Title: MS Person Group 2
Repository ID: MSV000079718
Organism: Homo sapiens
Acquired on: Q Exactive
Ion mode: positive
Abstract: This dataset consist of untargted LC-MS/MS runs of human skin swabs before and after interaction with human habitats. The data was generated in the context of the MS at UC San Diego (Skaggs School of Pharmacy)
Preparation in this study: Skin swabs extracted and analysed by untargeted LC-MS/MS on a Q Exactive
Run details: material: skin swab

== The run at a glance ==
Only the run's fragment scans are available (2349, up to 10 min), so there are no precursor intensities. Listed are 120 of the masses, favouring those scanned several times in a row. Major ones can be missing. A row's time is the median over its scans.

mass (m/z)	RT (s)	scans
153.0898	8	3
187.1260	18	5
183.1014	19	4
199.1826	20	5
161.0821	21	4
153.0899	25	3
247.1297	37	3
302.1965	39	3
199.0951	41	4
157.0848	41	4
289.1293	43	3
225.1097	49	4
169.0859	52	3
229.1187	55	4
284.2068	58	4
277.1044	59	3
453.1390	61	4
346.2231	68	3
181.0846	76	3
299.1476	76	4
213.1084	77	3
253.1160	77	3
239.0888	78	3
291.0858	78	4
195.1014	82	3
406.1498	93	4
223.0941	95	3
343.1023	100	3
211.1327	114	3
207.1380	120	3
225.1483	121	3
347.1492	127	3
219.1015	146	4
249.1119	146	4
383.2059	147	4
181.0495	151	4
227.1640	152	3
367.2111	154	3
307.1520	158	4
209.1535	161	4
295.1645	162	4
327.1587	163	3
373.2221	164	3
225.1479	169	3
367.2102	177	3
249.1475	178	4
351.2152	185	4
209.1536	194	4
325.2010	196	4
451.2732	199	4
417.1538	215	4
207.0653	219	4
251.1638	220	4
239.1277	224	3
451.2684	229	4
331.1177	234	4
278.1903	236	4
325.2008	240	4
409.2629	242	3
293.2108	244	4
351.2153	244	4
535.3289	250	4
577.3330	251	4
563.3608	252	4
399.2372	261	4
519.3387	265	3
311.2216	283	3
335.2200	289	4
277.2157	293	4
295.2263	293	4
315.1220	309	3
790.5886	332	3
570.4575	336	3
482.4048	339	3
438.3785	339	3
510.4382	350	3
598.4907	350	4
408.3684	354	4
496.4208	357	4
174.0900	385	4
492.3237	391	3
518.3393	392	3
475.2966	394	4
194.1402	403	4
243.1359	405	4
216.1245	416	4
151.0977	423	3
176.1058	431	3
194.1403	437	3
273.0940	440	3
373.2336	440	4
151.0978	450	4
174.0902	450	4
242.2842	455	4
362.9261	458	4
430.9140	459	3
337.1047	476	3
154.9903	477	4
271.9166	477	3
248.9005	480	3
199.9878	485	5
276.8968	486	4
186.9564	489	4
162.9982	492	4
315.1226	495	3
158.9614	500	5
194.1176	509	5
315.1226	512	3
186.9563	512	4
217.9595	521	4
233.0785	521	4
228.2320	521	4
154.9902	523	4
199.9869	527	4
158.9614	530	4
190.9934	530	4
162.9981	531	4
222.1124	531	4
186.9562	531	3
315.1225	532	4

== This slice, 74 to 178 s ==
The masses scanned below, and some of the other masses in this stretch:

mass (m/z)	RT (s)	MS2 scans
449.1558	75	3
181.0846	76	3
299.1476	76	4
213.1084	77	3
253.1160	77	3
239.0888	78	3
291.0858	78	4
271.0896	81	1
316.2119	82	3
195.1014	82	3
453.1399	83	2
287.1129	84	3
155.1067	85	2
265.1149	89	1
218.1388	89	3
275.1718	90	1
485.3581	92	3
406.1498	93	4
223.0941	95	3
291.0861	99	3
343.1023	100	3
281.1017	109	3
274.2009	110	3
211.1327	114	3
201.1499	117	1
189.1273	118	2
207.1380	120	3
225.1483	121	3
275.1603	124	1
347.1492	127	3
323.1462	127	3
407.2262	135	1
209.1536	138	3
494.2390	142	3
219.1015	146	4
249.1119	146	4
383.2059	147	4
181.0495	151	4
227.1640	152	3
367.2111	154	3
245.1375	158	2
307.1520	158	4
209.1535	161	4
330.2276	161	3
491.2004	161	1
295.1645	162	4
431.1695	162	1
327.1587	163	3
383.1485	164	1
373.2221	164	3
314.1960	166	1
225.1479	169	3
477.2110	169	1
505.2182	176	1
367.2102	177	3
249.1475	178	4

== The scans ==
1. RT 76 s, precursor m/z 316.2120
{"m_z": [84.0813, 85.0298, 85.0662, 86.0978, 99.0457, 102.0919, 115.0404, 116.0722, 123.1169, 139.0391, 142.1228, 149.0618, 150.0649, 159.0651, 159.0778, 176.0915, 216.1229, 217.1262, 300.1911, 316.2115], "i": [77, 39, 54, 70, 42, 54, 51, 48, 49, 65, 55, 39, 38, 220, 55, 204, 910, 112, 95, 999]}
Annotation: Tentatively COC(=O)CCC(=O)OCCN1C(C)(C)CC(O)CC1(C)C (C16H29NO5, [M+H]+).
Candidates for C16H29NO5 [M+H]+, with the chance of each:
- COC(=O)CCC(=O)OCCN1C(C)(C)CC(O)CC1(C)C: 62%
- C=C(CC(=O)OC)OOCCN1C(C)(C)CC(O)CC1(C)C: 6%
- COC(=O)CCC(=O)OCCN1C(C)(C)CCC(O)C1(C)C: 3%
- none of these: 29%
Annotated peaks:
- 84.0813 C5H10N+
- 102.0919 C5H12NO+
- 123.1169 C9H15+
- 139.0391 C7H7O3+
- 142.1228 C8H16NO+
- 159.0651 C7H11O4+
- 176.0915 C7H14NO4+
- 216.1229 C10H18NO4+
- 316.2115 C16H30NO5+ precursor

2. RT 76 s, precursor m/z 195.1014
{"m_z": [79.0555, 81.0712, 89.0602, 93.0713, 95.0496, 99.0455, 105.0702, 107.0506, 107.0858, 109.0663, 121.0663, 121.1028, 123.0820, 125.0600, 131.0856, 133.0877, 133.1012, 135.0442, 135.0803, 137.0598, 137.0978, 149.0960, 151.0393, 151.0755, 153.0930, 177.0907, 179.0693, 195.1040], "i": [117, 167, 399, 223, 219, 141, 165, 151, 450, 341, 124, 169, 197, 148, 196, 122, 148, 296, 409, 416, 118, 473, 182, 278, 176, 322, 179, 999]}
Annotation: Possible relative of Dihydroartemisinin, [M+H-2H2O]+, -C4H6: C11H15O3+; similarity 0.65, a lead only. Tentative formulas, best first: C11H15O3+, score 0.89. Under C11H15O3+: assigned ions: 177.0907 C11H13O2+, 151.0755 C9H11O2+, 151.0393 C8H7O3+, 149.0960 C10H13O+, 137.0598 C8H9O2+, 135.0442 C8H7O2+, 133.1012 C10H13+, 131.0856 C10H11+, 125.0600 C7H9O2+, 107.0858 C8H11+, 105.0702 C8H9+, 95.0496 C6H7O+. Mass differences fit H2O to 177.0907, CH2O2 to 149.0960, CH2O2 + H2O to 131.0856.

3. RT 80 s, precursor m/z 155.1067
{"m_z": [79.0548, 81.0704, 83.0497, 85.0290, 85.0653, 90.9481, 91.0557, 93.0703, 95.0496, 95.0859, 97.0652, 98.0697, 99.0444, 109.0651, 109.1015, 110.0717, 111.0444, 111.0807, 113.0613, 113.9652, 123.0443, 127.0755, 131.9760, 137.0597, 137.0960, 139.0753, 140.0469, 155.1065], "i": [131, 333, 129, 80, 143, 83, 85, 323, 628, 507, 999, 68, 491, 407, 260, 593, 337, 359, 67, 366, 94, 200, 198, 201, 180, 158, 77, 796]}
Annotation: Likely formula C9H14O2 ([M+H]+, ion C9H15O2+).
Annotated peaks:
- 79.0548 C6H7+
- 81.0704 C6H9+
- 83.0497 C5H7O+
- 85.0290 C4H5O2+
- 85.0653 C5H9O+
- 93.0703 C7H9+
- 95.0496 C6H7O+
- 95.0859 C7H11+
- 97.0652 C6H9O+
- 99.0444 C5H7O2+
- 109.0651 C7H9O+
- 109.1015 C8H13+
- 111.0444 C6H7O2+
- 111.0807 C7H11O+
- 127.0755 C7H11O2+
- 137.0960 C9H13O+
- 139.0753 C8H11O2+
- 155.1065 C9H15O2+ precursor

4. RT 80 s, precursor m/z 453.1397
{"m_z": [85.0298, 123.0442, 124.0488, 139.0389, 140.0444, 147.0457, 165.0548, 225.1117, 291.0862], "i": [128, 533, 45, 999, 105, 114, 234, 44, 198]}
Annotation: [M+H]+ of C21H24O11; a weak lead is Catechin 7-O-glucopyranoside, OCC1OC(Oc2cc(O)c3c(c2)OC(c2ccc(O)c(O)c2)C(O)C3)C(O)C(O)C1O or something close to it.
Annotated peaks:
- 123.0442 C7H7O2+
- 139.0389 C7H7O3+
- 165.0548 C9H9O3+
- 225.1117 C12H17O4+
- 291.0862 C15H15O6+

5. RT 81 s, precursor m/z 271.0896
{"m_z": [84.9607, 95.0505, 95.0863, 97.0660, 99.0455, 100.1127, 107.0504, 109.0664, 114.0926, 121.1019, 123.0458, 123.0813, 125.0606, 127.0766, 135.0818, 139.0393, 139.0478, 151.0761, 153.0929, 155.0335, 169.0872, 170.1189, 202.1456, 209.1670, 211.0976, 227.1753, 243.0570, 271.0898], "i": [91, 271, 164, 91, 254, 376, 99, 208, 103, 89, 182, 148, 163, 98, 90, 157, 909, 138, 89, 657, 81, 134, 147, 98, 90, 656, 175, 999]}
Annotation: Mass differences fit C5H8O4 to 139.0478.

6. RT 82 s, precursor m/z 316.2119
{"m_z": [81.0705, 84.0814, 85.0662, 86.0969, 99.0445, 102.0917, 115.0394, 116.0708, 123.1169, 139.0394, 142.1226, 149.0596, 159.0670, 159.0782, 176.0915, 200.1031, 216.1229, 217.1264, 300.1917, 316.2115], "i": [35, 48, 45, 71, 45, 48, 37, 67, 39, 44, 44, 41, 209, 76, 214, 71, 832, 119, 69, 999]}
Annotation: Tentatively COC(=O)CCC(=O)OCCN1C(C)(C)CC(O)CC1(C)C (C16H29NO5, [M+H]+).
Candidates for C16H29NO5 [M+H]+, with the chance of each:
- COC(=O)CCC(=O)OCCN1C(C)(C)CC(O)CC1(C)C: 62%
- C=C(CC(=O)OC)OOCCN1C(C)(C)CC(O)CC1(C)C: 6%
- COC(=O)CCC(=O)OCCN1C(C)(C)CCC(O)C1(C)C: 3%
- none of these: 29%
Annotated peaks:
- 81.0705 C6H9+
- 84.0814 C5H10N+
- 86.0969 C5H12N+
- 99.0445 C5H7O2+
- 102.0917 C5H12NO+
- 115.0394 C5H7O3+
- 116.0708 C5H10NO2+
- 123.1169 C9H15+
- 139.0394 C7H7O3+
- 142.1226 C8H16NO+
- 149.0596 C9H9O2+
- 159.0670 C10H9NO+•
- 176.0915 C7H14NO4+
- 216.1229 C10H18NO4+
- 316.2115 C16H30NO5+ precursor

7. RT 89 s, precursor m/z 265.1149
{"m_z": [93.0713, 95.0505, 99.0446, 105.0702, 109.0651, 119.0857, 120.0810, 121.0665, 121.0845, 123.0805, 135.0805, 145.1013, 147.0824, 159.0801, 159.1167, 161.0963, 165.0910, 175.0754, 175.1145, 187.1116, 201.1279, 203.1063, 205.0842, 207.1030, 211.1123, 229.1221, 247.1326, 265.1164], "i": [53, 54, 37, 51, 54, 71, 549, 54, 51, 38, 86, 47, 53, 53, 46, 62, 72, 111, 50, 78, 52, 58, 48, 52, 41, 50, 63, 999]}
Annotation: Fragments with one fitting formula: 120.0810 C8H10N+, 109.0651 C7H9O+, 105.0702 C8H9+, 99.0446 C5H7O2+. Commonly read as 120.0810 (phenylalanine immonium), though other structures fit.

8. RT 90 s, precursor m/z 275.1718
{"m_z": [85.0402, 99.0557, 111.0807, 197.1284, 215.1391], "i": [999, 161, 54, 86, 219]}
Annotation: Tentative formulas, best first: C11H23N4O4+, score 0.35. Fragments with one fitting formula: 111.0807 C7H11O+, 99.0557 C4H7N2O+, 85.0402 C3H5N2O+.

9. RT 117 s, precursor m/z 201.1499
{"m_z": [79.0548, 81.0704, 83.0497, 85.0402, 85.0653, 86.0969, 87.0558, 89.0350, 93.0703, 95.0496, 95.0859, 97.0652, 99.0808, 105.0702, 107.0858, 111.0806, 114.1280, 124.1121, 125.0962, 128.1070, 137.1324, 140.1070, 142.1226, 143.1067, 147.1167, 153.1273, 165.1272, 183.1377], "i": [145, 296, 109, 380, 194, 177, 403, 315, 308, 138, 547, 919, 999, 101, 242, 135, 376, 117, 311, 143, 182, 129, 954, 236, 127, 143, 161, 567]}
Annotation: Fragments with one fitting formula: 153.1273 C10H17O+, 147.1167 C11H15+, 143.1067 C8H15O2+, 137.1324 C10H17+, 124.1121 C8H14N+, 111.0806 C7H11O+, 99.0808 C6H11O+, 97.0652 C6H9O+, 95.0859 C7H11+, 85.0653 C5H9O+, 83.0497 C5H7O+, 81.0704 C6H9+.

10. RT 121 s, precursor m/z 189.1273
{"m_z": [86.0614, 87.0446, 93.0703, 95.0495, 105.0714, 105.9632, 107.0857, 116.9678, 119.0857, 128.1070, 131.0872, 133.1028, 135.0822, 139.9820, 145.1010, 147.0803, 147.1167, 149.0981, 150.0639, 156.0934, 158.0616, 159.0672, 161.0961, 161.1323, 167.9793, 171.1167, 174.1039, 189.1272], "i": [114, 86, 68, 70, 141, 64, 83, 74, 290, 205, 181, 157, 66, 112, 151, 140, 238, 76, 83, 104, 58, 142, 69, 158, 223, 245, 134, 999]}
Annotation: Composition C13H17O+; not identified further. A better scan would help confirm this.

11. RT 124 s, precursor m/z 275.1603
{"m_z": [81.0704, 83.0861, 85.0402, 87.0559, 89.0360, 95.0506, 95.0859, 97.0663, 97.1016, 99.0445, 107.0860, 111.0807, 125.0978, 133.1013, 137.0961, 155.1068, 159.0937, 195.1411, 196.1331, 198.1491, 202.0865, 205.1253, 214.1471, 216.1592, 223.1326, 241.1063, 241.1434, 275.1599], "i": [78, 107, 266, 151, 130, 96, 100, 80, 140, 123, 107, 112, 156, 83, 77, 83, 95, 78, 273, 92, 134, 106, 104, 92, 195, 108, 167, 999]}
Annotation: Fragments with one fitting formula: 155.1068 C9H15O2+, 137.0961 C9H13O+, 133.1013 C10H13+, 111.0807 C7H11O+, 107.0860 C8H11+, 99.0445 C5H7O2+, 97.1016 C7H13+, 95.0859 C7H11+, 87.0559 C3H7N2O+, 85.0402 C3H5N2O+, 83.0861 C6H11+, 81.0704 C6H9+.

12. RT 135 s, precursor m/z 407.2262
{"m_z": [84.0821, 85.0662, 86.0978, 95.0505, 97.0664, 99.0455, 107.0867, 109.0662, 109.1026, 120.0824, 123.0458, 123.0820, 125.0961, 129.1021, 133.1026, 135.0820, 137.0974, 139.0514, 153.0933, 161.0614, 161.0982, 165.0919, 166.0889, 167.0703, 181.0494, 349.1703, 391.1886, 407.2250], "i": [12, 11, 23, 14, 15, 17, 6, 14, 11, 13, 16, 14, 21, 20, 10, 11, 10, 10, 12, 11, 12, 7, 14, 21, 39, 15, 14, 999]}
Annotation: Fragments with one fitting formula: 129.1021 C6H13N2O+.

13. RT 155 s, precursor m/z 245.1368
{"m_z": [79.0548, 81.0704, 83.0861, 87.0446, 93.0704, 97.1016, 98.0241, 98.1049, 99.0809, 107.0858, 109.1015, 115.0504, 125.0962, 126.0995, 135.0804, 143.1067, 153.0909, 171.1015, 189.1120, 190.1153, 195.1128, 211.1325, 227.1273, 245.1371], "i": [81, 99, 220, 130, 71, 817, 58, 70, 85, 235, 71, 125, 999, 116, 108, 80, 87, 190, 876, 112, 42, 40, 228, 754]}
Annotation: Tentative formulas, best first: C10H22NaO5+, score 0.15. Mass differences fit H2O to 227.1273. Fragments with one fitting formula: 171.1015 C9H15O3+, 143.1067 C8H15O2+, 109.1015 C8H13+, 107.0858 C8H11+, 99.0809 C6H11O+, 97.1016 C7H13+, 93.0704 C7H9+, 83.0861 C6H11+, 81.0704 C6H9+, 79.0548 C6H7+.

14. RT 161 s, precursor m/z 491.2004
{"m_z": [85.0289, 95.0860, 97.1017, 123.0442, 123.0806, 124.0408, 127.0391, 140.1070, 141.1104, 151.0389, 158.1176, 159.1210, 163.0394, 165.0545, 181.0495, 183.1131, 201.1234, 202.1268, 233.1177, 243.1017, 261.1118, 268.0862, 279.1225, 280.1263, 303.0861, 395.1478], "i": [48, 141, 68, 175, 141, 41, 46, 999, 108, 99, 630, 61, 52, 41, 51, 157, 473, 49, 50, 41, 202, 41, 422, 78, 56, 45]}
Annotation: Likely formula C24H30N2O9 ([M+H]+, ion C24H31N2O9+).
Annotated peaks:
- 85.0289 C4H5O2+
- 95.0860 C7H11+
- 97.1017 C7H13+
- 123.0442 C7H7O2+
- 127.0391 C6H7O3+
- 140.1070 C8H14NO+
- 151.0389 C8H7O3+
- 158.1176 C8H16NO2+
- 163.0394 C9H7O3+
- 165.0545 C9H9O3+
- 181.0495 C9H9O4+
- 183.1131 C9H15N2O2+
- 201.1234 C9H17N2O3+
- 233.1177 C14H17O3+
- 243.1017 C15H15O3+
- 261.1118 C15H17O4+
- 279.1225 C15H19O5+
- 303.0861 C16H15O6+
- 395.1478 C23H23O6+

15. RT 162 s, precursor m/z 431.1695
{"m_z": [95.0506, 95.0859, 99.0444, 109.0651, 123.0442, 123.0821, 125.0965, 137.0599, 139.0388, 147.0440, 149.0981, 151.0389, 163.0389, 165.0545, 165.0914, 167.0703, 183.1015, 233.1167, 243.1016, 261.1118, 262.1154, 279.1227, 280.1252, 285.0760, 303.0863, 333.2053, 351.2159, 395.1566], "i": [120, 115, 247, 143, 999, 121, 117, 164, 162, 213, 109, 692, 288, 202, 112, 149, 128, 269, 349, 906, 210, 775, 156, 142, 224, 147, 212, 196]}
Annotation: Likely formula C23H26O8 ([M+H]+, ion C23H27O8+).
Annotated peaks:
- 95.0859 C7H11+
- 99.0444 C5H7O2+
- 109.0651 C7H9O+
- 123.0442 C7H7O2+
- 137.0599 C8H9O2+
- 139.0388 C7H7O3+
- 147.0440 C9H7O2+
- 151.0389 C8H7O3+
- 163.0389 C9H7O3+
- 165.0545 C9H9O3+
- 165.0914 C10H13O2+
- 167.0703 C9H11O3+
- 183.1015 C10H15O3+
- 233.1167 C14H17O3+
- 243.1016 C15H15O3+
- 261.1118 C15H17O4+
- 279.1227 C15H19O5+
- 285.0760 C16H13O5+
- 303.0863 C16H15O6+

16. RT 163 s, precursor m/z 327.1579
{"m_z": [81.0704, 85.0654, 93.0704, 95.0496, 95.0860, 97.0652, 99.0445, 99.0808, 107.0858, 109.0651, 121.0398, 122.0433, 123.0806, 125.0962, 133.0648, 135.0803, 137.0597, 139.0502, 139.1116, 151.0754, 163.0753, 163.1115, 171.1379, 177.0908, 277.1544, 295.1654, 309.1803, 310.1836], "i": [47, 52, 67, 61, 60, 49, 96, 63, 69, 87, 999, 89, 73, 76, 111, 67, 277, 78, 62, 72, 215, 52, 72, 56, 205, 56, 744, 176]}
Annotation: Tentative composition C20H23O4+. A better scan would help confirm this. Much of the strong signal is not assigned to this ion.

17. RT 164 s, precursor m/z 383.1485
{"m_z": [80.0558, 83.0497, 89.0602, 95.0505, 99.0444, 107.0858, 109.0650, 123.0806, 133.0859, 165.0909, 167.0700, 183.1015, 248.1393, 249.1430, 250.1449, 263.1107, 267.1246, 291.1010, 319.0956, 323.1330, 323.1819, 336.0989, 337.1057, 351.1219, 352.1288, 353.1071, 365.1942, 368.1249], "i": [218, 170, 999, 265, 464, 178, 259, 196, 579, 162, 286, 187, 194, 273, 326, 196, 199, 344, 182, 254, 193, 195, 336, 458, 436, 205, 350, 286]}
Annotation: Mass differences fit CH4O to 351.1219. Fragments with one fitting formula: 133.0859 C6H13O3+, 109.0650 C7H9O+, 107.0858 C8H11+, 99.0444 C5H7O2+, 89.0602 C4H9O2+, 83.0497 C5H7O+. Commonly read as 133.0859 (polyethylene glycol unit), 89.0602 (polyethylene glycol unit), though other structures fit.

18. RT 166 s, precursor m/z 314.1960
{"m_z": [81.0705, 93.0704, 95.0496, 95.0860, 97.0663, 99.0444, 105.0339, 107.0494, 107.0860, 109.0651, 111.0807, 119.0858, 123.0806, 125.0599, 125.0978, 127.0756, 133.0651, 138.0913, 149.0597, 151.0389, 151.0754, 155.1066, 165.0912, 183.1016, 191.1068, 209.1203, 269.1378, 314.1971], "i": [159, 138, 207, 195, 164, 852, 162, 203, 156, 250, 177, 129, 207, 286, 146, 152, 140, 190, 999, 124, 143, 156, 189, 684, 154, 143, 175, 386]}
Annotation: Tentative composition C16H28NO5+.
Annotated peaks:
- 81.0705 C6H9+
- 93.0704 C7H9+
- 95.0496 C6H7O+
- 95.0860 C7H11+
- 99.0444 C5H7O2+
- 105.0339 C7H5O+
- 107.0494 C7H7O+
- 107.0860 C8H11+
- 109.0651 C7H9O+
- 111.0807 C7H11O+
- 119.0858 C9H11+
- 125.0599 C7H9O2+
- 127.0756 C7H11O2+
- 133.0651 C9H9O+
- 138.0913 C8H12NO+
- 149.0597 C9H9O2+
- 151.0389 C8H7O3+
- 151.0754 C9H11O2+
- 155.1066 C9H15O2+
- 165.0912 C10H13O2+
- 183.1016 C10H15O3+
- 209.1203 C15H15N+•
- 269.1378 C14H21O5+
- 314.1971 C16H28NO5+ precursor

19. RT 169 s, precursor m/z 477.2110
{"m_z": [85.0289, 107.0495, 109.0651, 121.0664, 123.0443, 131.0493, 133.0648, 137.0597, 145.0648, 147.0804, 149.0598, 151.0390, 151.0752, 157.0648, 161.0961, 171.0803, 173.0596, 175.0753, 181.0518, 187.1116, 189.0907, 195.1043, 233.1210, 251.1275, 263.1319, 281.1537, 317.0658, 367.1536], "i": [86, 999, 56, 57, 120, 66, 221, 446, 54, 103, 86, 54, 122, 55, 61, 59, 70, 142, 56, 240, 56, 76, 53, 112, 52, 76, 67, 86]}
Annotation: Likely formula C25H32O9 ([M+H]+, ion C25H33O9+).
Annotated peaks:
- 85.0289 C4H5O2+
- 107.0495 C7H7O+
- 109.0651 C7H9O+
- 123.0443 C7H7O2+
- 131.0493 C9H7O+
- 133.0648 C9H9O+
- 137.0597 C8H9O2+
- 145.0648 C10H9O+
- 147.0804 C10H11O+
- 149.0598 C9H9O2+
- 151.0390 C8H7O3+
- 151.0752 C9H11O2+
- 157.0648 C11H9O+
- 161.0961 C11H13O+
- 171.0803 C12H11O+
- 173.0596 C11H9O2+
- 175.0753 C11H11O2+
- 187.1116 C13H15O+
- 189.0907 C12H13O2+
- 251.1275 C14H19O4+
- 281.1537 C19H21O2+
- 317.0658 C16H13O7+
- 367.1536 C22H23O5+

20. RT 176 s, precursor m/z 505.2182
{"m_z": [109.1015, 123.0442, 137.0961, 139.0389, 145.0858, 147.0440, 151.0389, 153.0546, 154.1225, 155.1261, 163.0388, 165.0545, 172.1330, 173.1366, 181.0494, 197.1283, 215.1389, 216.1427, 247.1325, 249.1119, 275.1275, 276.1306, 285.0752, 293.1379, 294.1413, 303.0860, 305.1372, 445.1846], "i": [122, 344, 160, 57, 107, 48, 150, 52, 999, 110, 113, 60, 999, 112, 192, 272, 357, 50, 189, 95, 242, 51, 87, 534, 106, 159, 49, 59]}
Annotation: Tentative formulas, best first: C25H33N2O9+, score 0.48. Fragments with one fitting formula: 172.1330 C9H18NO2+, 154.1225 C9H16NO+, 153.0546 C8H9O3+, 145.0858 C7H13O3+, 139.0389 C7H7O3+, 137.0961 C9H13O+, 123.0442 C7H7O2+, 109.1015 C8H13+.

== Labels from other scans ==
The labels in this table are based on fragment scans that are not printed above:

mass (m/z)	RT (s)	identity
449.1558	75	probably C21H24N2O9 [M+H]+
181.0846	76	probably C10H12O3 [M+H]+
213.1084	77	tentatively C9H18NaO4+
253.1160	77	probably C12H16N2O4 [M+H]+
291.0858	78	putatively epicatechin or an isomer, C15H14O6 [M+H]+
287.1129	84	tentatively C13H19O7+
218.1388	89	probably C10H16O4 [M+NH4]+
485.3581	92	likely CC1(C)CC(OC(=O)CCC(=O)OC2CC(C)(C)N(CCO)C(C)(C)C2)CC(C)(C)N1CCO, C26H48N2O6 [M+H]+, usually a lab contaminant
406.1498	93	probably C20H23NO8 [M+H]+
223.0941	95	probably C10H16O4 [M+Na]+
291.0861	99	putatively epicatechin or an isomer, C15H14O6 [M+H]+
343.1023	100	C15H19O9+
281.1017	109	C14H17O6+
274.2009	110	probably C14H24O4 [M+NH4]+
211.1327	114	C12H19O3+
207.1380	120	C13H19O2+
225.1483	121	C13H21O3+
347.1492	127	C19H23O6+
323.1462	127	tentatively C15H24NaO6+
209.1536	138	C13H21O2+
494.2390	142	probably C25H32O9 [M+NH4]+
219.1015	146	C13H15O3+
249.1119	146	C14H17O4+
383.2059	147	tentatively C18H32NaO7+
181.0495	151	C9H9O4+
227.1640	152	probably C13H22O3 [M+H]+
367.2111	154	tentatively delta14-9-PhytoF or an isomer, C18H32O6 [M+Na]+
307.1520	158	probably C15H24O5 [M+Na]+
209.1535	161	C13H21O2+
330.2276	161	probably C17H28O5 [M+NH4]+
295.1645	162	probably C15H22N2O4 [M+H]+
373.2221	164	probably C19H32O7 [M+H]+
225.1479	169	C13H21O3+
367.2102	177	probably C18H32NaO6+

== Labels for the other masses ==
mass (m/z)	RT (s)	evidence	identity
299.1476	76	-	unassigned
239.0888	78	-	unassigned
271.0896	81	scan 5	unassigned
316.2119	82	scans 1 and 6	tentatively COC(=O)CCC(=O)OCCN1C(C)(C)CC(O)CC1(C)C, C16H29NO5 [M+H]+, usually a lab contaminant
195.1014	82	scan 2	unassigned
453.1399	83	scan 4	tentatively Catechin 7-O-glucopyranoside or an isomer, C21H24O11 [M+H]+
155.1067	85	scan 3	probably C9H14O2 [M+H]+
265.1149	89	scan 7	unassigned
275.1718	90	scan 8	unassigned
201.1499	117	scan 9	unassigned
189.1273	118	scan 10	probably C13H17O+
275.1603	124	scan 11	unassigned
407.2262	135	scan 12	unassigned
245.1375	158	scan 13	unassigned
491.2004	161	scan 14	probably C24H30N2O9 [M+H]+
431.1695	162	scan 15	probably C23H26O8 [M+H]+
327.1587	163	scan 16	tentatively C20H23O4+ (the spectrum may be mixed)
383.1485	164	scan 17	unassigned
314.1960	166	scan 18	tentatively C16H28NO5+
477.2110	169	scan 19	probably C25H32O9 [M+H]+
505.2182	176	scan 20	unassigned
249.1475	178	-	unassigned